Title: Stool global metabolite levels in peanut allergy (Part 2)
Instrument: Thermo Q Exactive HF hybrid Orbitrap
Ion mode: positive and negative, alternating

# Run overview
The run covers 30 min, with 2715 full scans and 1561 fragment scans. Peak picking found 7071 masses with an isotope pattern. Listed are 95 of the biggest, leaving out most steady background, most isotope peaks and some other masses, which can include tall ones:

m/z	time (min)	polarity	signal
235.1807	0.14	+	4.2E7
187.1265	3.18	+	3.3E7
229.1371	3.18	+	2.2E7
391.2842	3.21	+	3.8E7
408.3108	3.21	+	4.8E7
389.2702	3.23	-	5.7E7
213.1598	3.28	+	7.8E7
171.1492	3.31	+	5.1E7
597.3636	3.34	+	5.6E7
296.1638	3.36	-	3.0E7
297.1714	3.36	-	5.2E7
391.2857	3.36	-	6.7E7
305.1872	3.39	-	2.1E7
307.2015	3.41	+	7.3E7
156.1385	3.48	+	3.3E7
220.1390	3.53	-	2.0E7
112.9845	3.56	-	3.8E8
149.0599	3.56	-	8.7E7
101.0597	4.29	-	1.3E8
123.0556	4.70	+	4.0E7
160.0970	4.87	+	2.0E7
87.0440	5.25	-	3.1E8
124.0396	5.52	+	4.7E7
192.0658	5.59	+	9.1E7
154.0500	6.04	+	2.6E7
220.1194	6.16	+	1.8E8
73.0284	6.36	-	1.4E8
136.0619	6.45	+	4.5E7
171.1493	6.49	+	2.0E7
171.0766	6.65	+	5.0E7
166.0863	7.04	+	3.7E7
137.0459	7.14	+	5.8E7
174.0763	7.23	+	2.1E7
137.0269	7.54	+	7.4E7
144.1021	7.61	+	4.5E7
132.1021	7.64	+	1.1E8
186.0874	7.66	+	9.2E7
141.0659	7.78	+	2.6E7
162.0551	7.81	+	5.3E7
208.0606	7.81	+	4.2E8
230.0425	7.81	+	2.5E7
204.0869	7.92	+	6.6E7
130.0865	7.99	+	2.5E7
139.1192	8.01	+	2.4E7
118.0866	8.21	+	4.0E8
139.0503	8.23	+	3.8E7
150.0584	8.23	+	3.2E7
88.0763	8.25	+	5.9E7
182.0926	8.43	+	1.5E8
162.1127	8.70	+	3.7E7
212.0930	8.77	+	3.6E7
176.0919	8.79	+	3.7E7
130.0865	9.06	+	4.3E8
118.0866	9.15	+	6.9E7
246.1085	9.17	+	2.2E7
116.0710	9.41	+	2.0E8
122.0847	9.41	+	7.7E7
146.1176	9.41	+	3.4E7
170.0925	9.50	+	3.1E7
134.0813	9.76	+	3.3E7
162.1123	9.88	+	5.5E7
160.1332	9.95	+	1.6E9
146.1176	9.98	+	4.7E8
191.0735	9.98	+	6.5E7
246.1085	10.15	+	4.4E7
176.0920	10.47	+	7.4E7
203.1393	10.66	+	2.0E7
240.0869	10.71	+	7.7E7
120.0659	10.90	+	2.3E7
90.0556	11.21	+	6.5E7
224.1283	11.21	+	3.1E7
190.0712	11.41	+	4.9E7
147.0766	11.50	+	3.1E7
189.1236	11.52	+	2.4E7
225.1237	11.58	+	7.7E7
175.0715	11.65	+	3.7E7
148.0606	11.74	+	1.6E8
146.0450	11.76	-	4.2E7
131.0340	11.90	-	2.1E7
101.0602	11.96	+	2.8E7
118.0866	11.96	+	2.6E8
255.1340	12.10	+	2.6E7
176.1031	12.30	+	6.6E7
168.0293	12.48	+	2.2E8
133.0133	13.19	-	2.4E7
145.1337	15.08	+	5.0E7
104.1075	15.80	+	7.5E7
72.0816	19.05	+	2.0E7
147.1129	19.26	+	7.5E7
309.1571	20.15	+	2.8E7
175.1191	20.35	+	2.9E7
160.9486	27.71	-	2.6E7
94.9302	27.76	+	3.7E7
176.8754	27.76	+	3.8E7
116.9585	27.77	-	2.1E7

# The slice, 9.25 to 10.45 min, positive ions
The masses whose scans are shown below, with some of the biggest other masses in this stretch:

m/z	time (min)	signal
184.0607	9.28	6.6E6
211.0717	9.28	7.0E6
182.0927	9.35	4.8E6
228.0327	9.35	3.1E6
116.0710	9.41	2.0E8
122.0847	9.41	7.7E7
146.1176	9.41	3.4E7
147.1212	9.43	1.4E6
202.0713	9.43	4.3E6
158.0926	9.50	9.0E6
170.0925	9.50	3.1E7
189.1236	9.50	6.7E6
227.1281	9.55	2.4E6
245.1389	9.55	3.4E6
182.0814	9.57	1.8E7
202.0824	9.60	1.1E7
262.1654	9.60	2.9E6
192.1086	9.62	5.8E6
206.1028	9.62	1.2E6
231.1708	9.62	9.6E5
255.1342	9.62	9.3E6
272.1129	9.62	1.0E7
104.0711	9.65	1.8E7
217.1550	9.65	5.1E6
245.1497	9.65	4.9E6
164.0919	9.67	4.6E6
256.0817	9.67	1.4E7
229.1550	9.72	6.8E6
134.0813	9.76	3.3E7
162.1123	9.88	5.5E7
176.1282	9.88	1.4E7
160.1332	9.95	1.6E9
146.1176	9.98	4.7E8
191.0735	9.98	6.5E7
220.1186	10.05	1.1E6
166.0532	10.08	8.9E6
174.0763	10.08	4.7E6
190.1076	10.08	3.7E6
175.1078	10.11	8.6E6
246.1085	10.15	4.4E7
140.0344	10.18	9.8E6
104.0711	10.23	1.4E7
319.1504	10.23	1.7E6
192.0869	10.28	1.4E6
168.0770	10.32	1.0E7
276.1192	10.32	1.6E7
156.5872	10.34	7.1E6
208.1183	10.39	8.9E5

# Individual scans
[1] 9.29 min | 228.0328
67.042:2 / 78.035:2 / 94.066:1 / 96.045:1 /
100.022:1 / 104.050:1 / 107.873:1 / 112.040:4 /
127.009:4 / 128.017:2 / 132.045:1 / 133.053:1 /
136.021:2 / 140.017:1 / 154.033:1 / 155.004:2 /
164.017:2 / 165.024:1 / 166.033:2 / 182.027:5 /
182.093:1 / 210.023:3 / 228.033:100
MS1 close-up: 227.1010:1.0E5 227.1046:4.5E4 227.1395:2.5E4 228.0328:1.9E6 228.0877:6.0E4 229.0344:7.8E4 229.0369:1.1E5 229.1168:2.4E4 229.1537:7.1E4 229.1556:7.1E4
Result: Likely formula C9H9NO4S ([M+H]+, ion C9H10NO4S+). Estimated probability 0.73.
Peaks: 78.035 = C5H4N+; 94.066 = C6H8N+; 96.045 = C5H6NO+; 100.022 = C4H6NS+; 104.050 = C7H6N+; 112.040 = C5H6NO2+; 127.009 = C5H5NOS+•; 128.017 = C5H6NOS+; 132.045 = C8H6NO+; 133.053 = C8H7NO+•; 136.021 = C7H6NS+; 140.017 = C6H6NOS+; 154.033 = C7H8NOS+; 155.004 = C6H5NO2S+•; 164.017 = C8H6NOS+; 165.024 = C8H7NOS+•; 166.033 = C8H8NOS+; 182.027 = C8H8NO2S+; 210.023 = C9H8NO3S+; 228.033 = C9H10NO4S+ (precursor)

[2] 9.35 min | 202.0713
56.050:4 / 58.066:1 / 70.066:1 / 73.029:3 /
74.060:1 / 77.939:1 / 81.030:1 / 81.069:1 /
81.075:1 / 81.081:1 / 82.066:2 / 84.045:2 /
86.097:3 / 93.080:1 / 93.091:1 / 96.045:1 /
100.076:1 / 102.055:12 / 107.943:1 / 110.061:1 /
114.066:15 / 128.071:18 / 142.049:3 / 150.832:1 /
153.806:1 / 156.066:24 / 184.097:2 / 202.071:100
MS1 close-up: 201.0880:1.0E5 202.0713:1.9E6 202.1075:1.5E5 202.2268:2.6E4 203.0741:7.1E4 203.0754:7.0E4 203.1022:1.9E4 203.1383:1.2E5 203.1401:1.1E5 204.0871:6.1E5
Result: Composition C8H12NO5+; not identified further. Estimated probability 0.98. Likely class: Carboxylic acids and derivatives.
Peaks: 56.050 = C3H6N+; 73.029 = C3H5O2+; 82.066 = C5H8N+; 84.045 = C4H6NO+; 86.097 = C5H12N+; 102.055 = C4H8NO2+; 128.071 = C6H10NO2+; 142.049 = C6H8NO3+; 156.066 = C7H10NO3+; 202.071 = C8H12NO5+ (precursor)

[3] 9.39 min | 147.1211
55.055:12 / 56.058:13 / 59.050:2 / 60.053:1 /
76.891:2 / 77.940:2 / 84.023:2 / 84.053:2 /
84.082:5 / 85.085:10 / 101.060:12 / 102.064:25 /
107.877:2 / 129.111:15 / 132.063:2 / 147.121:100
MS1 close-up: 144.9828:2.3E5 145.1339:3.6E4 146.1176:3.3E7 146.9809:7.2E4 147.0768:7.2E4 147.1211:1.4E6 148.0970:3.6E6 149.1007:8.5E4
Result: Composition C7H16NO2+; not identified further. The selected precursor is its M+1 isotope peak.

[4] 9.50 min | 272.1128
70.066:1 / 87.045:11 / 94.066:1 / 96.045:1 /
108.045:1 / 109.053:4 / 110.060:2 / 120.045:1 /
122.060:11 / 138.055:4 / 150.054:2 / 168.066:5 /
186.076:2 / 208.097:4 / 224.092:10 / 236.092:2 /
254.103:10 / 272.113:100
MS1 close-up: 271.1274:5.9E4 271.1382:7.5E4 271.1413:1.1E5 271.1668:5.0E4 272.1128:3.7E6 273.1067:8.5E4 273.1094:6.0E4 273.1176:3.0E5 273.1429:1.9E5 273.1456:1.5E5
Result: Ion formula probably C12H18NO6+. Estimated probability 0.71.
Peaks: 70.066 = C4H8N+; 87.045 = C4H7O2+; 94.066 = C6H8N+; 96.045 = C5H6NO+; 108.045 = C6H6NO+; 109.053 = C6H7NO+•; 110.060 = C6H8NO+; 120.045 = C7H6NO+; 122.060 = C7H8NO+; 138.055 = C7H8NO2+; 150.054 = C8H8NO2+; 168.066 = C8H10NO3+; 186.076 = C8H12NO4+; 208.097 = C11H14NO3+; 224.092 = C11H14NO4+; 236.092 = C12H14NO4+; 254.103 = C12H16NO5+; 272.113 = C12H18NO6+ (precursor)

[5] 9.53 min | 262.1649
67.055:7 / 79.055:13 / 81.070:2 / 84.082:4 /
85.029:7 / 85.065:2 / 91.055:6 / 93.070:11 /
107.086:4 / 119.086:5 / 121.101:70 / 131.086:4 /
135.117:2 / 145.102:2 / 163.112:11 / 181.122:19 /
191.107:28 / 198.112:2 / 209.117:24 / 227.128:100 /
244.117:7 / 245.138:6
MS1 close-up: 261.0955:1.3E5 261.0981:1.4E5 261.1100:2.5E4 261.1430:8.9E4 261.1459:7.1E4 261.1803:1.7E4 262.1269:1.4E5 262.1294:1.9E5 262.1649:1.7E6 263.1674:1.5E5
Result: Composition C12H24NO5+; not identified further. Estimated probability 1.00.
Peaks: 67.055 = C5H7+; 79.055 = C6H7+; 85.029 = C4H5O2+; 91.055 = C7H7+; 93.070 = C7H9+; 107.086 = C8H11+; 119.086 = C9H11+; 121.101 = C9H13+; 163.112 = C11H15O+; 181.122 = C11H17O2+; 191.107 = C12H15O2+; 209.117 = C12H17O3+; 227.128 = C12H19O4+; 245.138 = C12H21O5+

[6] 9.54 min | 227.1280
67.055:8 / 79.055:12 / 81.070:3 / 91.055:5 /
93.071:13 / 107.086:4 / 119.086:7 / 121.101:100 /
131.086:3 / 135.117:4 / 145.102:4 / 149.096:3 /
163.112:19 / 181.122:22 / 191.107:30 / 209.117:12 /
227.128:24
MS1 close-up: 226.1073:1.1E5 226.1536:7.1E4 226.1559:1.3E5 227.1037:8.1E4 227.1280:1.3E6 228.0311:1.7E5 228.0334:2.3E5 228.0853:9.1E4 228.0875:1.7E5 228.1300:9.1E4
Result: Elutes with scan 5, and the two masses fit one molecule, C12H20O5, as [M+NH4]+ there and [M+H-H2O]+ here. So this ion is probably C12H19O4+.
Peaks: 67.055 = C5H7+; 79.055 = C6H7+; 81.070 = C6H9+; 91.055 = C7H7+; 93.071 = C7H9+; 107.086 = C8H11+; 119.086 = C9H11+; 121.101 = C9H13+; 131.086 = C10H11+; 135.117 = C10H15+; 145.102 = C11H13+; 149.096 = C10H13O+; 163.112 = C11H15O+; 181.122 = C11H17O2+; 191.107 = C12H15O2+; 209.117 = C12H17O3+; 227.128 = C12H19O4+ (precursor)

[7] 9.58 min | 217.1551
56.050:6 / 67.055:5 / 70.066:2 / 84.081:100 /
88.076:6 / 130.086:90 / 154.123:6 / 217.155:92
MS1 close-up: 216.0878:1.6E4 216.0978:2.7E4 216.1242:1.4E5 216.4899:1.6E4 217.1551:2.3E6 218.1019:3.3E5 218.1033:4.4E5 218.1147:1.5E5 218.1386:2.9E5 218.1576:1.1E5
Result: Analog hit: N-Methyllysine | CNCCCCC(N)C(=O)O | [M+H]+ | delta +56.0262 | +C3H4O. Formula C10H20N2O3, [M+H]+.
Peaks: 56.050 = C3H6N+; 67.055 = C5H7+; 70.066 = C4H8N+; 84.081 = C5H10N+; 130.086 = C6H12NO2+; 154.123 = C9H16NO+; 217.155 = C10H21N2O3+ (precursor)

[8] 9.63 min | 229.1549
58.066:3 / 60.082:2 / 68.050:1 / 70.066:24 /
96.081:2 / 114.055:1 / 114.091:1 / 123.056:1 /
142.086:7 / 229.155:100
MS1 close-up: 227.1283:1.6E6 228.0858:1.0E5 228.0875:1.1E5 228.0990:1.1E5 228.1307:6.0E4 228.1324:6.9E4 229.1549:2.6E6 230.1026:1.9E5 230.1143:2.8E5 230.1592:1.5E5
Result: Composition C11H21N2O3+; not identified further. Estimated probability 0.99.
Peaks: 58.066 = C3H8N+; 60.082 = C3H10N+; 70.066 = C4H8N+; 96.081 = C6H10N+; 114.055 = C5H8NO2+; 123.056 = C6H7N2O+; 142.086 = C7H12NO2+; 229.155 = C11H21N2O3+ (precursor)

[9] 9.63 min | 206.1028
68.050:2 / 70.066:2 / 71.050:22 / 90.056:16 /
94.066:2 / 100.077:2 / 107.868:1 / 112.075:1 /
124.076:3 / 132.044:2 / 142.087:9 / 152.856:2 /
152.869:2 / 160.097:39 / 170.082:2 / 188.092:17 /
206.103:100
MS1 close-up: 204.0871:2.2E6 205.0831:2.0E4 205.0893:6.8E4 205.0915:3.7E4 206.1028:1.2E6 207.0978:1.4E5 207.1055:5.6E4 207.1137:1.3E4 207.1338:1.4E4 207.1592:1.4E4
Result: Likely formula C8H15NO5 ([M+H]+, ion C8H16NO5+). Estimated probability 0.97.
Peaks: 68.050 = C4H6N+; 71.050 = C4H7O+; 90.056 = C3H8NO2+; 94.066 = C6H8N+; 100.077 = C5H10NO+; 124.076 = C7H10NO+; 142.087 = C7H12NO2+; 160.097 = C7H14NO3+; 170.082 = C8H12NO3+; 188.092 = C8H14NO4+; 206.103 = C8H16NO5+ (precursor)
Possible structures for C8H15NO5 [M+H]+ (probability): CC(C(O)O)N1CC(O)CC1C(=O)O 7%; CC(C(=O)O)N1CC(O)C(O)C1CO 7%; O=C(O)C1CC(O)CN1CC(O)CO 5%; other 81%

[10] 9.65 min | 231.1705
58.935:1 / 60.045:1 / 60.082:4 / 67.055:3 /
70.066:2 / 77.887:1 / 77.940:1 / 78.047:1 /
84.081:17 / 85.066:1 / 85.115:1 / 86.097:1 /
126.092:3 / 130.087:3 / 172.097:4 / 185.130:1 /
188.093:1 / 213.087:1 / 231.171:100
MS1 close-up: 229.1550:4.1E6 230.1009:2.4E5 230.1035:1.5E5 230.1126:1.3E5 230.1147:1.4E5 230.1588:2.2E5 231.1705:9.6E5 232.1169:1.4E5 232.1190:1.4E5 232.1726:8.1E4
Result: [M]+ of C11H23N2O3, probably (5-acetamido-5-carboxypentyl)-trimethylazanium, CC(=O)NC(CCCC[N+](C)(C)C)C(=O)O. Estimated probability 0.74.
Peaks: 60.082 = C3H10N+ protonated trimethylamine; 67.055 = C5H7+; 70.066 = C4H8N+; 84.081 = C5H10N+; 85.066 = C5H9O+; 86.097 = C5H12N+; 126.092 = C7H12NO+; 130.087 = C6H12NO2+; 172.097 = C8H14NO3+ (piece *CCCCC(NC(C)=O)C(=O)O); 185.130 = C9H17N2O2+; 231.171 = C11H23N2O3+ (precursor)
Possible structures for C11H23N2O3 [M]+ (probability): (5-acetamido-5-carboxypentyl)-trimethylazanium, CC(=O)NC(CCCC[N+](C)(C)C)C(=O)O 74%; other 26%

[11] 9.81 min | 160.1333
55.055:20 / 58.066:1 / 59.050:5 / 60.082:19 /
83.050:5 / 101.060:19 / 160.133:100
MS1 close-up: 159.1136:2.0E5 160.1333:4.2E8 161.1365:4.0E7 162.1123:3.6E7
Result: Composition C8H18NO2+; not identified further. Estimated probability 1.00.
Peaks: 55.055 = C4H7+; 58.066 = C3H8N+; 59.050 = C3H7O+; 60.082 = C3H10N+; 83.050 = C5H7O+; 101.060 = C5H9O2+; 160.133 = C8H18NO2+ (precursor)

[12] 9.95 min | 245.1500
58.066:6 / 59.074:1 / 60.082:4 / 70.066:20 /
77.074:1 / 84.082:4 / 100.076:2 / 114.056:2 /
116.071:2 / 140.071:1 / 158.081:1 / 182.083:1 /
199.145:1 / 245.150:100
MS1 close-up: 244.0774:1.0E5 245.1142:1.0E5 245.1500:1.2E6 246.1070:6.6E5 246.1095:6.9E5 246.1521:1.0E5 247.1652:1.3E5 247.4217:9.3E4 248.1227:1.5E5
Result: Composition C11H21N2O4+; not identified further. Estimated probability 0.98. Likely class: Carboxylic acids and derivatives.
Peaks: 58.066 = C3H8N+; 60.082 = C3H10N+; 70.066 = C4H8N+; 84.082 = C5H10N+; 100.076 = C5H10NO+; 114.056 = C5H8NO2+; 116.071 = C5H10NO2+; 140.071 = C7H10NO2+; 245.150 = C11H21N2O4+ (precursor)

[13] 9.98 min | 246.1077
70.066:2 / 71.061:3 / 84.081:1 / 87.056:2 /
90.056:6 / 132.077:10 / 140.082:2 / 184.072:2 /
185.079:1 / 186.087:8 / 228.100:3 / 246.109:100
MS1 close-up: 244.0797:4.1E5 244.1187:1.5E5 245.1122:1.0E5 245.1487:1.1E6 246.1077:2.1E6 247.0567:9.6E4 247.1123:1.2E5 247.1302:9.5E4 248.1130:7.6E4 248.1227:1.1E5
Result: Ion formula probably C9H16N3O5+. Estimated probability 0.54.
Peaks: 70.066 = C4H8N+; 71.061 = C3H7N2+; 84.081 = C5H10N+; 87.056 = C3H7N2O+; 90.056 = C3H8NO2+; 132.077 = C4H10N3O2+; 140.082 = C6H10N3O+; 186.087 = C7H12N3O3+; 246.109 = C9H16N3O5+ (precursor)
Possible structures for C9H15N3O5 [M+H]+ (probability): CN(CC(=O)O)C(=N)NCCCC(=O)C(=O)O (in silico) 18%; other 82%

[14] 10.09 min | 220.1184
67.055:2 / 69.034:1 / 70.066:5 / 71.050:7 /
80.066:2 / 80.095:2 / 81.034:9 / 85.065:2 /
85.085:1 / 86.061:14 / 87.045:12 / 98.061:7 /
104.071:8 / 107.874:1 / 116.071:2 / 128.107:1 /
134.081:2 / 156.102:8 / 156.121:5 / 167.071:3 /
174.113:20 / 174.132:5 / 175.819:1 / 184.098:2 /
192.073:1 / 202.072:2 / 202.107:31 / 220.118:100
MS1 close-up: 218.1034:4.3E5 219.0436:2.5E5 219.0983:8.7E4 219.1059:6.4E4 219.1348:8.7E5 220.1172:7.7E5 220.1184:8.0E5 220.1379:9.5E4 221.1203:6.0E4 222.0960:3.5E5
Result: Likely formula C9H17NO5 ([M+H]+, ion C9H18NO5+). Estimated probability 0.97.
Peaks: 67.055 = C5H7+; 69.034 = C4H5O+; 70.066 = C4H8N+; 71.050 = C4H7O+; 81.034 = C5H5O+; 85.065 = C5H9O+; 86.061 = C4H8NO+; 87.045 = C4H7O2+; 98.061 = C5H8NO+; 104.071 = C4H10NO2+; 116.071 = C5H10NO2+; 128.107 = C7H14NO+; 134.081 = C5H12NO3+; 156.102 = C8H14NO2+; 167.071 = C9H11O3+; 174.113 = C8H16NO3+; 184.098 = C9H14NO3+; 202.107 = C9H16NO4+; 220.118 = C9H18NO5+ (precursor)

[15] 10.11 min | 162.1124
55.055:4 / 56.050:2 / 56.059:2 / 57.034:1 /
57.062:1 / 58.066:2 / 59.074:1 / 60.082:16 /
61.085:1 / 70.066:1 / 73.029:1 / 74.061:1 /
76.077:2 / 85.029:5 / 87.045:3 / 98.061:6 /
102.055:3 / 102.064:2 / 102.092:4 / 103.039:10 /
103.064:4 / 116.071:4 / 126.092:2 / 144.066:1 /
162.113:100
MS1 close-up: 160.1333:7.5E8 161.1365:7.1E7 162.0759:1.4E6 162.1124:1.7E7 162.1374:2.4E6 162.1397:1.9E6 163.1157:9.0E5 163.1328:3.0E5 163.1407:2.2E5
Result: Composition C7H16NO3+; not identified further. Estimated probability 1.00. Likely class: Organonitrogen compounds.
Peaks: 55.055 = C4H7+; 56.050 = C3H6N+; 57.034 = C3H5O+; 58.066 = C3H8N+; 60.082 = C3H10N+; 70.066 = C4H8N+; 73.029 = C3H5O2+; 74.061 = C3H8NO+; 76.077 = C3H10NO+; 85.029 = C4H5O2+; 87.045 = C4H7O2+; 98.061 = C5H8NO+; 102.055 = C4H8NO2+; 102.092 = C5H12NO+; 103.039 = C4H7O3+; 116.071 = C5H10NO2+; 126.092 = C7H12NO+; 162.113 = C7H16NO3+ (precursor)

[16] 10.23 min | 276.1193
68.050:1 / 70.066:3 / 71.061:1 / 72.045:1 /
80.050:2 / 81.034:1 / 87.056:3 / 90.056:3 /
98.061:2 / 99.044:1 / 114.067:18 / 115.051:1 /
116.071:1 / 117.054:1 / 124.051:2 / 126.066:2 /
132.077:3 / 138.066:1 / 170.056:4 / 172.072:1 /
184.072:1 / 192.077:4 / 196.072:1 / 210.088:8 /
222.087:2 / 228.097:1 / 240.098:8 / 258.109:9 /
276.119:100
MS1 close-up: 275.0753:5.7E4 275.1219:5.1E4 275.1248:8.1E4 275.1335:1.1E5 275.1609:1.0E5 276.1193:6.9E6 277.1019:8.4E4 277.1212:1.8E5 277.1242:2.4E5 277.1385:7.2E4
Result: Composition C10H18N3O6+; not identified further. Estimated probability 0.97.
Peaks: 68.050 = C4H6N+; 70.066 = C4H8N+; 71.061 = C3H7N2+; 72.045 = C3H6NO+; 80.050 = C5H6N+; 81.034 = C5H5O+; 87.056 = C3H7N2O+; 90.056 = C3H8NO2+; 98.061 = C5H8NO+; 99.044 = C5H7O2+; 114.067 = C4H8N3O+; 115.051 = C4H7N2O2+; 124.051 = C5H6N3O+; 126.066 = C5H8N3O+; 132.077 = C4H10N3O2+; 138.066 = C6H8N3O+; 170.056 = C6H8N3O3+; 172.072 = C6H10N3O3+; 192.077 = C9H10N3O2+; 210.088 = C9H12N3O3+; 222.087 = C10H12N3O3+; 228.097 = C9H14N3O4+; 240.098 = C10H14N3O4+; 258.109 = C10H16N3O5+; 276.119 = C10H18N3O6+ (precursor)

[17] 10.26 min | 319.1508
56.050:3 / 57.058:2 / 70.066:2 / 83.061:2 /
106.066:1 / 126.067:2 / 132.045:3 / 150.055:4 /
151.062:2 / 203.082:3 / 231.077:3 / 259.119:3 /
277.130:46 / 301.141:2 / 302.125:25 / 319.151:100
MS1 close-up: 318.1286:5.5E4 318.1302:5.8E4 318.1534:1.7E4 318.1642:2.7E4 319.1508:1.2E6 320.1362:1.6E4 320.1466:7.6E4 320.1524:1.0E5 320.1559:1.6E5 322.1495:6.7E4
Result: Ion formula probably C14H19N6O3+. This scan alone may not settle the call. Estimated probability 0.75.
Peaks: 56.050 = C3H6N+; 83.061 = C4H7N2+; 126.067 = C5H8N3O+; 132.045 = C8H6NO+; 150.055 = C8H8NO2+; 151.062 = C6H7N4O+; 203.082 = C11H11N2O2+; 231.077 = C12H11N2O3+; 259.119 = C13H15N4O2+; 277.130 = C13H17N4O3+; 302.125 = C14H16N5O3+; 319.151 = C14H19N6O3+ (precursor)

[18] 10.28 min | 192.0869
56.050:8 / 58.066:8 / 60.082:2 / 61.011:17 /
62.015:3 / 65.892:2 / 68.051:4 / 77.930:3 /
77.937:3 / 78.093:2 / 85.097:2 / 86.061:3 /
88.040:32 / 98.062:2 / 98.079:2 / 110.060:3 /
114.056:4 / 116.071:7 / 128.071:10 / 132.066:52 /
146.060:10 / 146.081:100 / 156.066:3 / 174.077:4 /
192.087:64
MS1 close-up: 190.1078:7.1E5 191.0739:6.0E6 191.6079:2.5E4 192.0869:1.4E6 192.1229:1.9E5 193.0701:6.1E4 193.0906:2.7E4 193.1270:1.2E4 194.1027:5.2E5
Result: Likely formula C7H13NO5 ([M+H]+, ion C7H14NO5+). Estimated probability 0.95.
Peaks: 56.050 = C3H6N+; 58.066 = C3H8N+; 68.051 = C4H6N+; 88.040 = C3H6NO2+; 116.071 = C5H10NO2+; 128.071 = C6H10NO2+; 132.066 = C5H10NO3+; 146.081 = C6H12NO3+; 174.077 = C7H12NO4+; 192.087 = C7H14NO5+ (precursor)
Possible structures for C7H13NO5 [M+H]+ (probability): 2-(3-hydroxypropylamino)butanedioic acid, O=C(O)CC(NCCCO)C(=O)O 19%; CC(CO)NC(CC(=O)O)C(=O)O 8%; other 73%

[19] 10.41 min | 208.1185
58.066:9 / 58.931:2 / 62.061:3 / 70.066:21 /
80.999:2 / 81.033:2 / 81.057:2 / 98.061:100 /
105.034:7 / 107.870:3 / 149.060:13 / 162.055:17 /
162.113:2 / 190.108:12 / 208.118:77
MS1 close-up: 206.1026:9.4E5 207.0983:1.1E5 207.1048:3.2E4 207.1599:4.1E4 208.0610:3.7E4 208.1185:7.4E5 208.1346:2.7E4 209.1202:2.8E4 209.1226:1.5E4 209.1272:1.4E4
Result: [M+H]+ of C8H17NO5; best candidate, uncertain: O=C(O)CCCNCC(O)C(O)CO. Estimated probability 0.53.
Peaks: 58.066 = C3H8N+; 70.066 = C4H8N+; 98.061 = C5H8NO+; 105.034 = C7H5O+; 190.108 = C8H16NO4+; 208.118 = C8H18NO5+ (precursor)
Possible structures for C8H17NO5 [M+H]+ (probability): O=C(O)CCCNCC(O)C(O)CO 53%; other 47%

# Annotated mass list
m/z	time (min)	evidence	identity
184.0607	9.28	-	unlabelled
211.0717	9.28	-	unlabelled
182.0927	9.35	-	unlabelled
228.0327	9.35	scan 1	probably C9H9NO4S [M+H]+
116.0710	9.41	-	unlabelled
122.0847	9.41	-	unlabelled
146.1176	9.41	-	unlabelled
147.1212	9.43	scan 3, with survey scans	probably an isotope peak of 146.1176
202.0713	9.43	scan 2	C8H12NO5+
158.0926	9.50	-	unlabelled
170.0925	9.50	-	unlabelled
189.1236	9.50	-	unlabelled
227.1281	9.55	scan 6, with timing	probably [M+H-H2O]+ of the molecule that gives 262.1654 (C12H20O5)
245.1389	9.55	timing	probably [M+H]+ of the molecule that gives 262.1654 (C12H20O5)
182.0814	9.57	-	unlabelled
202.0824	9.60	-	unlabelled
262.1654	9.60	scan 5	C12H24NO5+, which with 245.1389 and 227.1281 fits [M+NH4]+ of C12H20O5
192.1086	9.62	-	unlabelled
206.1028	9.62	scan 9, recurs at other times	probably C8H15NO5 [M+H]+ (perhaps background, or a peak's tail)
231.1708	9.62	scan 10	likely (5-acetamido-5-carboxypentyl)-trimethylazanium, C11H23N2O3 [M]+
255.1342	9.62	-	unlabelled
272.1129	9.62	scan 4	tentatively C12H18NO6+
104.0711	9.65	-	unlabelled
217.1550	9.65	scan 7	probably C10H20N2O3 [M+H]+
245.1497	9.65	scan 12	C11H21N2O4+
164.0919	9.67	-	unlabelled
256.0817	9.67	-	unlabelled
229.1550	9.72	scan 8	C11H21N2O3+
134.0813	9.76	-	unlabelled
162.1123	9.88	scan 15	C7H16NO3+
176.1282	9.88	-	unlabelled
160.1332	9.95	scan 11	C8H18NO2+
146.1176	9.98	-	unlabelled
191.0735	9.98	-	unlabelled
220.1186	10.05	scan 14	probably C9H17NO5 [M+H]+
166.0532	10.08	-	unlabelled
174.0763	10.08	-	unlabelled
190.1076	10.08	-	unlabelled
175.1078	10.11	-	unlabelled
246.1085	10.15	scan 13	tentatively C9H16N3O5+
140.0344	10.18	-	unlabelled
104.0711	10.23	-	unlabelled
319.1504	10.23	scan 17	tentatively C14H19N6O3+
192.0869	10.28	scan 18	probably C7H13NO5 [M+H]+
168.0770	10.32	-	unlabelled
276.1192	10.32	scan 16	C10H18N3O6+
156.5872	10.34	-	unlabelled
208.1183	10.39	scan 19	tentatively O=C(O)CCCNCC(O)C(O)CO, C8H17NO5 [M+H]+

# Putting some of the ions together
- At 9.60 min, 3 masses probably come from one molecule, C12H20O5: 262.1654 [M+NH4]+, 245.1389 [M+H]+ and 227.1281 [M+H-H2O]+.